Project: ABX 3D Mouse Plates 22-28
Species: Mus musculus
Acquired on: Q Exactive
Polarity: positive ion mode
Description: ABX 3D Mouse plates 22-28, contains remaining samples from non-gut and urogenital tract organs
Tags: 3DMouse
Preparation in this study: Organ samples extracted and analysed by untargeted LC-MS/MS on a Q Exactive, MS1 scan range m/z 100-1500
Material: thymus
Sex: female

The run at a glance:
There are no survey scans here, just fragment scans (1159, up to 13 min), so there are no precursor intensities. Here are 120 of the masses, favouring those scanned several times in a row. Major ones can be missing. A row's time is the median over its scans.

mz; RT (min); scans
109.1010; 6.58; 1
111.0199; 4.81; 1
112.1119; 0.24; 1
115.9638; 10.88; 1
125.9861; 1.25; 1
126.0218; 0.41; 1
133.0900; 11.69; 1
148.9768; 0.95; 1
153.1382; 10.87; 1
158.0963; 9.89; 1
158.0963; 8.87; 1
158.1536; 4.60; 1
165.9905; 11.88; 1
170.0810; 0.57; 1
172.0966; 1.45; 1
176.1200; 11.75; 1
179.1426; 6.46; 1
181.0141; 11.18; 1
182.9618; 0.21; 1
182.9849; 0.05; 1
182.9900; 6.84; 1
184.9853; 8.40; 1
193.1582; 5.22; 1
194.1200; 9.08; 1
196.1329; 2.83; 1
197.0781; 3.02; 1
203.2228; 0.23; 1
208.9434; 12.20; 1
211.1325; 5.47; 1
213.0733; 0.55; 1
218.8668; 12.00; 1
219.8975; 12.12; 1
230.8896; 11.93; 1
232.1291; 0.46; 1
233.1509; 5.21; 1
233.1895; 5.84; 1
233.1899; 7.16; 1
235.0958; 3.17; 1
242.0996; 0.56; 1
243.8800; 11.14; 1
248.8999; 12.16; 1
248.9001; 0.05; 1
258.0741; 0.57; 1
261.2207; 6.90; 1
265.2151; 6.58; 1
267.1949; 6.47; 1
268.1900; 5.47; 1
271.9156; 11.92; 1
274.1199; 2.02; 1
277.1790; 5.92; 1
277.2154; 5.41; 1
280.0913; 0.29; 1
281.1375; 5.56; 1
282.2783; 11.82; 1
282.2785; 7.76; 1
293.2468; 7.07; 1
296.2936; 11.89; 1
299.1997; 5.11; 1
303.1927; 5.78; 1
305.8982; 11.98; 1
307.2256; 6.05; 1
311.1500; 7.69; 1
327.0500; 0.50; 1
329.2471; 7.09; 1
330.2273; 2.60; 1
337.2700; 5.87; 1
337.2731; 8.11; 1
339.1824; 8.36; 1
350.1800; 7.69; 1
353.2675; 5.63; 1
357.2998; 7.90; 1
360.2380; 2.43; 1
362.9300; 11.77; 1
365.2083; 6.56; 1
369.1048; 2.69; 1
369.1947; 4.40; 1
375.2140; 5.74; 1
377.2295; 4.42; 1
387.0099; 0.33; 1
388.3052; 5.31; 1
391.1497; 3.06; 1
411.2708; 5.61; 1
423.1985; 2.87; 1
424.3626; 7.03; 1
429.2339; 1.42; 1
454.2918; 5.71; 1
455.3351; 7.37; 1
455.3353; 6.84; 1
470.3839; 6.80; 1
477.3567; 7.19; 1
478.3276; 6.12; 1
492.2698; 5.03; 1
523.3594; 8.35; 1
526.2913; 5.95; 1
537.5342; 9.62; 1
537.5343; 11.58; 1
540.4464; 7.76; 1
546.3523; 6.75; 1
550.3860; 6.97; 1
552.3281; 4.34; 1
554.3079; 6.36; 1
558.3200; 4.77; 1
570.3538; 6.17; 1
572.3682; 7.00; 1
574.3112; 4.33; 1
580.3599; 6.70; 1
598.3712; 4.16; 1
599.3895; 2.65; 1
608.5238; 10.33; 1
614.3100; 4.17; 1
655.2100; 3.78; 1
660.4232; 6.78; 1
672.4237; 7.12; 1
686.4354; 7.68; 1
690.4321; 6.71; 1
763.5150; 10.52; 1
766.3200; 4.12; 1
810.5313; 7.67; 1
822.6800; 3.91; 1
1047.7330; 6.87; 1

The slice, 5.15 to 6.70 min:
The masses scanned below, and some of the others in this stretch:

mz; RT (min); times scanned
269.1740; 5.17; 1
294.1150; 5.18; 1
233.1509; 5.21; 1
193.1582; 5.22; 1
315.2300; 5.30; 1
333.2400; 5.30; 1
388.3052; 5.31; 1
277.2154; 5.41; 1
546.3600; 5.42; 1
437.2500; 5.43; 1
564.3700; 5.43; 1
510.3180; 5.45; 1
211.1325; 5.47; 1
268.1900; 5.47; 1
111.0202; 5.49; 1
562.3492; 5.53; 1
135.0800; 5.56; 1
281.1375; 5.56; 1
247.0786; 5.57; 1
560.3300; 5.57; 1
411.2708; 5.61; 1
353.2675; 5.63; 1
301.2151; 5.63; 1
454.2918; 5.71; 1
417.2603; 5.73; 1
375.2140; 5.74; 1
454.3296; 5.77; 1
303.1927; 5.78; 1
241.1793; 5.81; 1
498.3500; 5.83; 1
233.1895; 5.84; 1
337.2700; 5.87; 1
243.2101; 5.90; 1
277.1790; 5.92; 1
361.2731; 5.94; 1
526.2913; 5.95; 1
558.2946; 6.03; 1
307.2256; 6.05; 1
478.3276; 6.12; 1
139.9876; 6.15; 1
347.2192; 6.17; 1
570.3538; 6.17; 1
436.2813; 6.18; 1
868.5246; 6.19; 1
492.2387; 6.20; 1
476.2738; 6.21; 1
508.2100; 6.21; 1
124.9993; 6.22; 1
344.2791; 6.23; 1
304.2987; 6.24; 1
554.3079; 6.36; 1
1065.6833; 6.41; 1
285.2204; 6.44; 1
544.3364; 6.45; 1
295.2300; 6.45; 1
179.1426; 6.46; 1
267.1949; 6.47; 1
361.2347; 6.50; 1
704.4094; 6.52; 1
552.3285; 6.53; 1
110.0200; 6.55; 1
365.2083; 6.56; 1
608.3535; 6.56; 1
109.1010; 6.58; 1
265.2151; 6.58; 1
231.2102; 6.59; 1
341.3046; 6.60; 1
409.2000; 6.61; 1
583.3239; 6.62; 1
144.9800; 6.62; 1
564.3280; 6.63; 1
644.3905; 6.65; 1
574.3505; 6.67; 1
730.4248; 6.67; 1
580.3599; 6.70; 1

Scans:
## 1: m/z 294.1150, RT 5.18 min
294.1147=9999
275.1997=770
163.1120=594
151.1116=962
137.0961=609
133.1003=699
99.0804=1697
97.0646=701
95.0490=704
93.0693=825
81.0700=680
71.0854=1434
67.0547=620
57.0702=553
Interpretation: Ion formula probably C15H20NO3S+. Confidence 0.64.
Peak formulas, by exact mass:
  m/z 57.0702 C4H9+
  m/z 67.0547 C5H7+
  m/z 71.0854 C5H11+
  m/z 81.0700 C6H9+
  m/z 93.0693 C7H9+
  m/z 95.0490 C6H7O+ loss of C9H13NO2S
  m/z 97.0646 C6H9O+ loss of C9H11NO2S
  m/z 99.0804 C6H11O+ loss of C9H9NO2S
  m/z 133.1003 C10H13+ loss of C5H7NO3S
  m/z 137.0961 C9H13O+ loss of C6H7NO2S
  m/z 151.1116 C10H15O+ loss of C5H5NO2S
  m/z 163.1120 C11H15O+ loss of C4H5NO2S
  m/z 294.1147 precursor

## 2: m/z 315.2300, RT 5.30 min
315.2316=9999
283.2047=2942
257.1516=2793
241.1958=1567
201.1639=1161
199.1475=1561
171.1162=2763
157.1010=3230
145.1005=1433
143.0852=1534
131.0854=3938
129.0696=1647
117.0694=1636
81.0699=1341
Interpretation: Ion formula probably C21H31O2+. A better scan would help confirm this. Confidence 0.86.
Peak formulas, by exact mass:
  m/z 81.0699 C6H9+
  m/z 117.0694 C9H9+ loss of C12H22O2
  m/z 129.0696 C10H9+ loss of C11H22O2
  m/z 131.0854 C10H11+ loss of C11H20O2
  m/z 143.0852 C11H11+ loss of C10H20O2
  m/z 145.1005 C11H13+ loss of C10H18O2
  m/z 157.1010 C12H13+ loss of C9H18O2
  m/z 171.1162 C13H15+ loss of C8H16O2
  m/z 199.1475 C15H19+ loss of C6H12O2
  m/z 201.1639 C15H21+ loss of C6H10O2
  m/z 241.1958 C18H25+ loss of C3H6O2
  m/z 283.2047 C20H27O+ loss of CH4O
  m/z 315.2316 precursor

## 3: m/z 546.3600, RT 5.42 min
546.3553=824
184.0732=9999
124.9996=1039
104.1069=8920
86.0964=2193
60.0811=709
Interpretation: Ranked ion formulas (unconfirmed): C26H53NNaO9+, score 0.40. Fragments with one fitting formula: 104.1069 C5H14NO+, 86.0964 C5H12N+, 60.0811 C3H10N+.

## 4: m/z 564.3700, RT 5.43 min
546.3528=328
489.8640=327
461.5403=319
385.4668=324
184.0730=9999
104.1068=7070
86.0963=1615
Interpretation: Fragments with one fitting formula: 104.1068 C5H14NO+, 86.0963 C5H12N+.

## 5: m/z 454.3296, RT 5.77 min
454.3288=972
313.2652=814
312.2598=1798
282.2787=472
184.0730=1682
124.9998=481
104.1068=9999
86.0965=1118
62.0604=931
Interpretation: Probably LPC O-14:0, C22H48NO6P, as [M+H]+. Confidence 0.77.
Peak formulas, by exact mass:
  m/z 62.0604 C2H8NO+
  m/z 86.0965 C5H12N+
  m/z 104.1068 C5H14NO+
  m/z 124.9998 C2H6O4P+
  m/z 184.0730 C5H15NO4P+
  m/z 282.2787 C18H36NO+
  m/z 454.3288 precursor

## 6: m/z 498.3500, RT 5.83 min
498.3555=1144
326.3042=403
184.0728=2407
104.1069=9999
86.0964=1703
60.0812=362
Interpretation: Fragments with one fitting formula: 104.1069 C5H14NO+, 86.0964 C5H12N+.

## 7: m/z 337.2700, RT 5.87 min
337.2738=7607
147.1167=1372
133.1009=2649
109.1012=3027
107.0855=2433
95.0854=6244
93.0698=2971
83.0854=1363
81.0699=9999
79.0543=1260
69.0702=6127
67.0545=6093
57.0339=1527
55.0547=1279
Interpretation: Fragments with one fitting formula: 133.1009 C10H13+, 109.1012 C8H13+, 107.0855 C8H11+, 95.0854 C7H11+, 93.0698 C7H9+, 83.0854 C6H11+, 81.0699 C6H9+, 79.0543 C6H7+, 69.0702 C5H9+, 67.0545 C5H7+, 57.0339 C3H5O+, 55.0547 C4H7+.

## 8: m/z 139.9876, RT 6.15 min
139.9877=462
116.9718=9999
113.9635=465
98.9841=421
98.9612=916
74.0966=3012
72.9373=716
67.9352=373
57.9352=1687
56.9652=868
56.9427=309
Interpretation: Reads as inorganic or metal-containing ion. Confidence 0.80.

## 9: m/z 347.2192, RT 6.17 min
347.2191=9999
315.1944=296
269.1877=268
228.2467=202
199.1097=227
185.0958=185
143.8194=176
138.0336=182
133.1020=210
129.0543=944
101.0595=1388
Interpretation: Ion formula probably C19H32NaO4+. Confidence 0.66.
Candidates for C19H32O4 [M+Na]+, with the chance of each:
  Pironetin, CC=CCC(C)C(OC)C(C)C(O)CC1OC(=O)C=CC1CC, p=0.16
  other, p=0.84
Peak formulas, by exact mass:
  m/z 101.0595 C5H9O2+
  m/z 129.0543 C6H9O3+
  m/z 133.1020 C10H13+
  m/z 185.0958 C13H13O+
  m/z 199.1097 C12H16NaO+ loss of C7H16O3
  m/z 269.1877 C17H26NaO+ loss of C2H6O3
  m/z 347.2191 precursor

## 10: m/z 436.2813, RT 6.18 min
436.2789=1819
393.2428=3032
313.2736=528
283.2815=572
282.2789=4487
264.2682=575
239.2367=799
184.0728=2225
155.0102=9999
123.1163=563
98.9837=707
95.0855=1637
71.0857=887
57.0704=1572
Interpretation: Probably LPE 16:0, C21H44NO7P, as [M+H-H2O]+. Confidence 0.72.
Peak formulas, by exact mass:
  m/z 57.0704 C4H9+
  m/z 71.0857 C5H11+
  m/z 95.0855 C7H11+
  m/z 98.9837 H4O4P+
  m/z 123.1163 C9H15+
  m/z 155.0102 C3H8O5P+
  m/z 184.0728 C5H15NO4P+
  m/z 239.2367 C16H31O+ loss of C5H12NO5P
  m/z 264.2682 C18H34N+ loss of C3H9O6P
  m/z 282.2789 C18H36NO+ loss of C3H7O5P
  m/z 313.2736 C19H37O3+ loss of C2H6NO3P
  m/z 436.2789 precursor

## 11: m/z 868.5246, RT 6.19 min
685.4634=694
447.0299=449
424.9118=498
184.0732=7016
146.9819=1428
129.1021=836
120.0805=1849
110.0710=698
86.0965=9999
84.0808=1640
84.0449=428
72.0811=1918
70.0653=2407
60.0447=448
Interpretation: Fragments with one fitting formula: 129.1021 C6H13N2O+, 120.0805 C8H10N+, 110.0710 C5H8N3+, 86.0965 C5H12N+, 84.0808 C5H10N+, 72.0811 C4H10N+, 70.0653 C4H8N+.

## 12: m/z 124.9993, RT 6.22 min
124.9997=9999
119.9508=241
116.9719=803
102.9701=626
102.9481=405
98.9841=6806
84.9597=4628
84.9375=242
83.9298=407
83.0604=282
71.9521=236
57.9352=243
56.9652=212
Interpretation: Reads as inorganic or metal-containing ion. Confidence 0.80.

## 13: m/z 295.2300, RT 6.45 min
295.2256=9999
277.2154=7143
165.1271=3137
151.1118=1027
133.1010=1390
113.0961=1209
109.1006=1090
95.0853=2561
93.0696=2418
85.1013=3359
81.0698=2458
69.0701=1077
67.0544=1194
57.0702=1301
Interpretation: Fragments with one fitting formula: 95.0853 C7H11+, 93.0696 C7H9+, 85.1013 C6H13+, 81.0698 C6H9+, 69.0701 C5H9+, 67.0544 C5H7+, 57.0702 C4H9+.

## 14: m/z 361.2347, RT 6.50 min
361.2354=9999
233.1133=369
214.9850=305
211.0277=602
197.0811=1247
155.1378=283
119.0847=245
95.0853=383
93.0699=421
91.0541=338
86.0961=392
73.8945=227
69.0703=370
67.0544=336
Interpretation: Fragments with one fitting formula: 95.0853 C7H11+, 93.0699 C7H9+, 91.0541 C7H7+, 86.0961 C5H12N+, 69.0703 C5H9+, 67.0544 C5H7+.

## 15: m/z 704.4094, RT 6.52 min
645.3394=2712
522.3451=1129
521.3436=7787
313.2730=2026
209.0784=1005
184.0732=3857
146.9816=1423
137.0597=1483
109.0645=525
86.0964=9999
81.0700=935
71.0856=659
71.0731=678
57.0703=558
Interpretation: Tentatively the lipid PC 25:1;O3 (C33H64NO11P, [M+Na]+). Confidence 0.57.
Peak formulas, by exact mass:
  m/z 57.0703 C4H9+
  m/z 71.0856 C5H11+
  m/z 81.0700 C6H9+
  m/z 86.0964 C5H12N+
  m/z 109.0645 C7H9O+
  m/z 137.0597 C8H9O2+
  m/z 146.9816 C2H5NaO4P+
  m/z 209.0784 C9H14NaO4+
  m/z 313.2730 C19H37O3+
  m/z 521.3436 C28H50NaO7+ loss of C5H14NO4P
  m/z 645.3394 C30H55NaO11P+ loss of C3H9N

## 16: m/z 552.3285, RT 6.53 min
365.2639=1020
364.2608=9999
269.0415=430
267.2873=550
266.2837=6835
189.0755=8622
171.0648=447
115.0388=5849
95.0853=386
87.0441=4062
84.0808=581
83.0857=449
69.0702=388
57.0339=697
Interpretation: Ion formula probably C26H51NO9P+. Confidence 0.58.
Peak formulas, by exact mass:
  m/z 57.0339 C3H5O+
  m/z 83.0857 C6H11+
  m/z 84.0808 C5H10N+
  m/z 87.0441 C4H7O2+
  m/z 115.0388 C5H7O3+
  m/z 171.0648 C8H11O4+
  m/z 189.0755 C8H13O5+
  m/z 266.2837 C18H36N+
  m/z 269.0415 C8H14O8P+
  m/z 364.2608 C18H39NO4P+ loss of C8H12O5

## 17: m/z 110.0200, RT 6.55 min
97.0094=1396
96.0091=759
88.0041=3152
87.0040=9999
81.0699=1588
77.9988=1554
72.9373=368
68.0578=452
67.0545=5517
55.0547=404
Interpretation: Reads as inorganic or metal-containing ion. A better scan would help confirm this. Confidence 0.89.

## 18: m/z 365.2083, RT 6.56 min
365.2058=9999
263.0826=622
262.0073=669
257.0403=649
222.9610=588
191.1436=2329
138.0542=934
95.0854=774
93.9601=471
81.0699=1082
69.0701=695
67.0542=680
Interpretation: Fragments with one fitting formula: 95.0854 C7H11+, 81.0699 C6H9+, 69.0701 C5H9+, 67.0542 C5H7+.

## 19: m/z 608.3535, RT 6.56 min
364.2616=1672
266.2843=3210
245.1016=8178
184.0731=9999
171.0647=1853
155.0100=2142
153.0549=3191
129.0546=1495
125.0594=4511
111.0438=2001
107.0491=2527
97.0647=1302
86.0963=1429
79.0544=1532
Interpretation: Ranked ion formulas (unconfirmed): C29H55NO10P+, score 0.39. Fragments with one fitting formula: 153.0549 C8H9O3+, 129.0546 C6H9O3+, 125.0594 C7H9O2+, 111.0438 C6H7O2+, 107.0491 C7H7O+, 97.0647 C6H9O+, 86.0963 C5H12N+, 79.0544 C6H7+.

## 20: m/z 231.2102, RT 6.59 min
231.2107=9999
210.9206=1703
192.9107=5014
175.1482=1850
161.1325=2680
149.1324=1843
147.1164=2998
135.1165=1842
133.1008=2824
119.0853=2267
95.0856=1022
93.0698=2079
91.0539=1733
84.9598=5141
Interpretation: The ion is C17H27+. Confidence 0.97.
Peak formulas, by exact mass:
  m/z 91.0539 C7H7+ loss of C10H20
  m/z 93.0698 C7H9+ loss of C10H18
  m/z 95.0856 C7H11+ loss of C10H16
  m/z 119.0853 C9H11+ loss of C8H16
  m/z 133.1008 C10H13+ loss of C7H14
  m/z 135.1165 C10H15+ loss of C7H12
  m/z 147.1164 C11H15+ loss of C6H12
  m/z 149.1324 C11H17+ loss of C6H10
  m/z 161.1325 C12H17+ loss of C5H10
  m/z 175.1482 C13H19+ loss of C4H8
  m/z 231.2107 precursor

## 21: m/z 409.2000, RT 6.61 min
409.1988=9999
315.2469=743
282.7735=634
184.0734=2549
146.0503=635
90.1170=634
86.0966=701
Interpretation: Ranked ion formulas (unconfirmed): C17H33N2O7S+, score 0.08. Fragments with one fitting formula: 86.0966 C5H12N+.

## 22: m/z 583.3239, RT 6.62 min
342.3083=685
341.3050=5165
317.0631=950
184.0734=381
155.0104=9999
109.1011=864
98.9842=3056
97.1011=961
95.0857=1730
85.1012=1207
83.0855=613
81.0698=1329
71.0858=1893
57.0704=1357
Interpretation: Probably LPI 18:0, C27H53O12P, as [M+H-H2O]+. Confidence 0.81.
Peak formulas, by exact mass:
  m/z 57.0704 C4H9+
  m/z 71.0858 C5H11+
  m/z 81.0698 C6H9+
  m/z 83.0855 C6H11+
  m/z 85.1012 C6H13+
  m/z 95.0857 C7H11+
  m/z 97.1011 C7H13+
  m/z 98.9842 H4O4P+
  m/z 109.1011 C8H13+
  m/z 155.0104 C3H8O5P+
  m/z 317.0631 C9H18O10P+
  m/z 341.3050 C21H41O3+

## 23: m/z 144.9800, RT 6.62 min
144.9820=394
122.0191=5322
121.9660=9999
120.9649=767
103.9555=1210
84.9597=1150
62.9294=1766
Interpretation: Reads as inorganic or metal-containing ion. Confidence 0.80.

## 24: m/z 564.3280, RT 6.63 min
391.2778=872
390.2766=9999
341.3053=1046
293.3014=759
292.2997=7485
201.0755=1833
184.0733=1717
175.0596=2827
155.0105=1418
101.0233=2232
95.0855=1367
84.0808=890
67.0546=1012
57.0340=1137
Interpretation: Ion C27H51NO9P+, likely [M+H]+ of C27H50NO9P; structure open. Confidence 0.70. Class: Glycerophospholipids. A better scan would help confirm this.
Peak formulas, by exact mass:
  m/z 57.0340 C3H5O+
  m/z 67.0546 C5H7+
  m/z 84.0808 C5H10N+
  m/z 95.0855 C7H11+
  m/z 101.0233 C4H5O3+
  m/z 155.0105 C3H8O5P+
  m/z 175.0596 C7H11O5+
  m/z 184.0733 C5H15NO4P+
  m/z 201.0755 C9H13O5+
  m/z 292.2997 C20H38N+
  m/z 341.3053 C21H41O3+
  m/z 390.2766 C20H41NO4P+ loss of C7H10O5

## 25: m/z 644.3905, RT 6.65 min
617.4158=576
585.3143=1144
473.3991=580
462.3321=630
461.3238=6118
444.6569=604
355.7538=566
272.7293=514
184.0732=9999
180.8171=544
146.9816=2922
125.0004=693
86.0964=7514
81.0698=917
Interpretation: Ion formula probably C31H60NNaO9P+. Confidence 0.74.
Peak formulas, by exact mass:
  m/z 81.0698 C6H9+
  m/z 86.0964 C5H12N+
  m/z 146.9816 C2H5NaO4P+
  m/z 461.3238 C26H46NaO5+ loss of C5H14NO4P
  m/z 585.3143 C28H51NaO9P+ loss of C3H9N

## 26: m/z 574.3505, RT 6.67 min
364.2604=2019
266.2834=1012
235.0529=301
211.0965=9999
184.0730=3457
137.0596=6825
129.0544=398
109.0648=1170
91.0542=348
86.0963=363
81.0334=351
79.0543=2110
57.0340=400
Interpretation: Ranked ion formulas (unconfirmed): C36H48NO5+, score 0.16. Fragments with one fitting formula: 109.0648 C7H9O+, 79.0543 C6H7+.

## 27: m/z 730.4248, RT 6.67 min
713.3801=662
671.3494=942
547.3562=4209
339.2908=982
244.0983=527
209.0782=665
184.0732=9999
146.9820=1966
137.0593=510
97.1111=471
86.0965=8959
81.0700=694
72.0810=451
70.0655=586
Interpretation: Ion formula probably C35H66NNaO11P+. Confidence 0.89. Class: Glycerophospholipids.
Peak formulas, by exact mass:
  m/z 70.0655 C4H8N+
  m/z 72.0810 C4H10N+
  m/z 81.0700 C6H9+
  m/z 86.0965 C5H12N+
  m/z 137.0593 C8H9O2+
  m/z 146.9820 C2H5NaO4P+
  m/z 209.0782 C9H14NaO4+
  m/z 547.3562 C32H52O5P+

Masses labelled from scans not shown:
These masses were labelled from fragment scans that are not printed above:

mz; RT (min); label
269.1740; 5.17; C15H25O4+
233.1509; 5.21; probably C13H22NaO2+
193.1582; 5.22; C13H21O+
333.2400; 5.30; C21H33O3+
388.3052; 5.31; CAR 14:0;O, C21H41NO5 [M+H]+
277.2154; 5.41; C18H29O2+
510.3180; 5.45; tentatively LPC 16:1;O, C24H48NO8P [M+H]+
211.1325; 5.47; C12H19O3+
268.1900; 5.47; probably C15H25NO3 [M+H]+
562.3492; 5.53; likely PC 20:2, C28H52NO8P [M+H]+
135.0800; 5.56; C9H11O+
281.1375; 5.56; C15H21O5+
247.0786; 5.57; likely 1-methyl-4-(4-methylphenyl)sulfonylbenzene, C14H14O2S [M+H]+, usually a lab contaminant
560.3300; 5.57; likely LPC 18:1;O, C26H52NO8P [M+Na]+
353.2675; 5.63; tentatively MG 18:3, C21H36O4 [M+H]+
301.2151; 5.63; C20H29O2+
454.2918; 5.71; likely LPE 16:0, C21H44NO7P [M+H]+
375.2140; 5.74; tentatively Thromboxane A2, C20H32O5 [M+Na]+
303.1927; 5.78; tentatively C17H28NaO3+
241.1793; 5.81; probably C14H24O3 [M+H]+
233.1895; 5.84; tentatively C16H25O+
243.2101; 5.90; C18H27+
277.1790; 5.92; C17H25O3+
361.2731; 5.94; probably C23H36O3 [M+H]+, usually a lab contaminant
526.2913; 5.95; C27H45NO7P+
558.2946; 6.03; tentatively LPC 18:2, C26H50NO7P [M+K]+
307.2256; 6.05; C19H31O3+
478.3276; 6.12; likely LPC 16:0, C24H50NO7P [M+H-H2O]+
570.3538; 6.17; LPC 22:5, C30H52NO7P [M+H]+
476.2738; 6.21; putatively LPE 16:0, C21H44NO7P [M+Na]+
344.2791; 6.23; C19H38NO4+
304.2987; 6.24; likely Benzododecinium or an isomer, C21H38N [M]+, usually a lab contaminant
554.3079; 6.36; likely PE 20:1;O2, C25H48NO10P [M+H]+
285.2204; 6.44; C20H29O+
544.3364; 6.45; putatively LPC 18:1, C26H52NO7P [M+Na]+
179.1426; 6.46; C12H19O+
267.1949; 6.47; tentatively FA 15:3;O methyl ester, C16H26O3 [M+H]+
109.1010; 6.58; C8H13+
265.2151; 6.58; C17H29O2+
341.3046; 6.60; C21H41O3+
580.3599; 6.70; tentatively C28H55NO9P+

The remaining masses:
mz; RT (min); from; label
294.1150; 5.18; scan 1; tentatively C15H20NO3S+
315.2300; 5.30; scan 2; tentatively C21H31O2+
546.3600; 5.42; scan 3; unlabelled
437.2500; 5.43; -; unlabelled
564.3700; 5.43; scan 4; unlabelled
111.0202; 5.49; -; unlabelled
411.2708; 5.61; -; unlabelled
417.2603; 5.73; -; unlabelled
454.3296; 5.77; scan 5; likely LPC O-14:0, C22H48NO6P [M+H]+
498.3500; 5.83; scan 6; unlabelled
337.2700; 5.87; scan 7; unlabelled
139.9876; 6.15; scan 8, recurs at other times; probably an inorganic or metal-containing ion (perhaps background, or a peak's tail)
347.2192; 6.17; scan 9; tentatively C19H32NaO4+
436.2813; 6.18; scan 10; likely LPE 16:0, C21H44NO7P [M+H-H2O]+
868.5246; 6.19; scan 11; unlabelled
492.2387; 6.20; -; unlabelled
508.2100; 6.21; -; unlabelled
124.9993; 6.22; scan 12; probably an inorganic or metal-containing ion
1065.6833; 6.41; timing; probably [2M+Na]+ of the molecule that gives 544.3364 (putatively LPC 18:1)
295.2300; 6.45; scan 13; unlabelled
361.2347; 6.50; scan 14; unlabelled
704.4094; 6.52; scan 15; tentatively PC 25:1;O3, C33H64NO11P [M+Na]+
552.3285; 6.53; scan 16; tentatively C26H51NO9P+
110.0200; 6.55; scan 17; probably an inorganic or metal-containing ion
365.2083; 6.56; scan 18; unlabelled
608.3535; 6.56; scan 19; unlabelled
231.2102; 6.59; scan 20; C17H27+
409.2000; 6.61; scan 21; unlabelled
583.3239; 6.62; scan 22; likely LPI 18:0, C27H53O12P [M+H-H2O]+
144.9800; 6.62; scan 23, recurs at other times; probably an inorganic or metal-containing ion (perhaps background, or a peak's tail)
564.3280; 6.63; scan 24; probably C27H50NO9P [M+H]+
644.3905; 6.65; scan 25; tentatively C31H60NNaO9P+
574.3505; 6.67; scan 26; unlabelled
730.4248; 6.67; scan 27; tentatively C35H66NNaO11P+

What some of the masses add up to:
- At 6.45 min, 2 masses probably come from one molecule, putatively LPC 18:1 (C26H52NO7P): 544.3364 [M+Na]+ and 1065.6833 [2M+Na]+.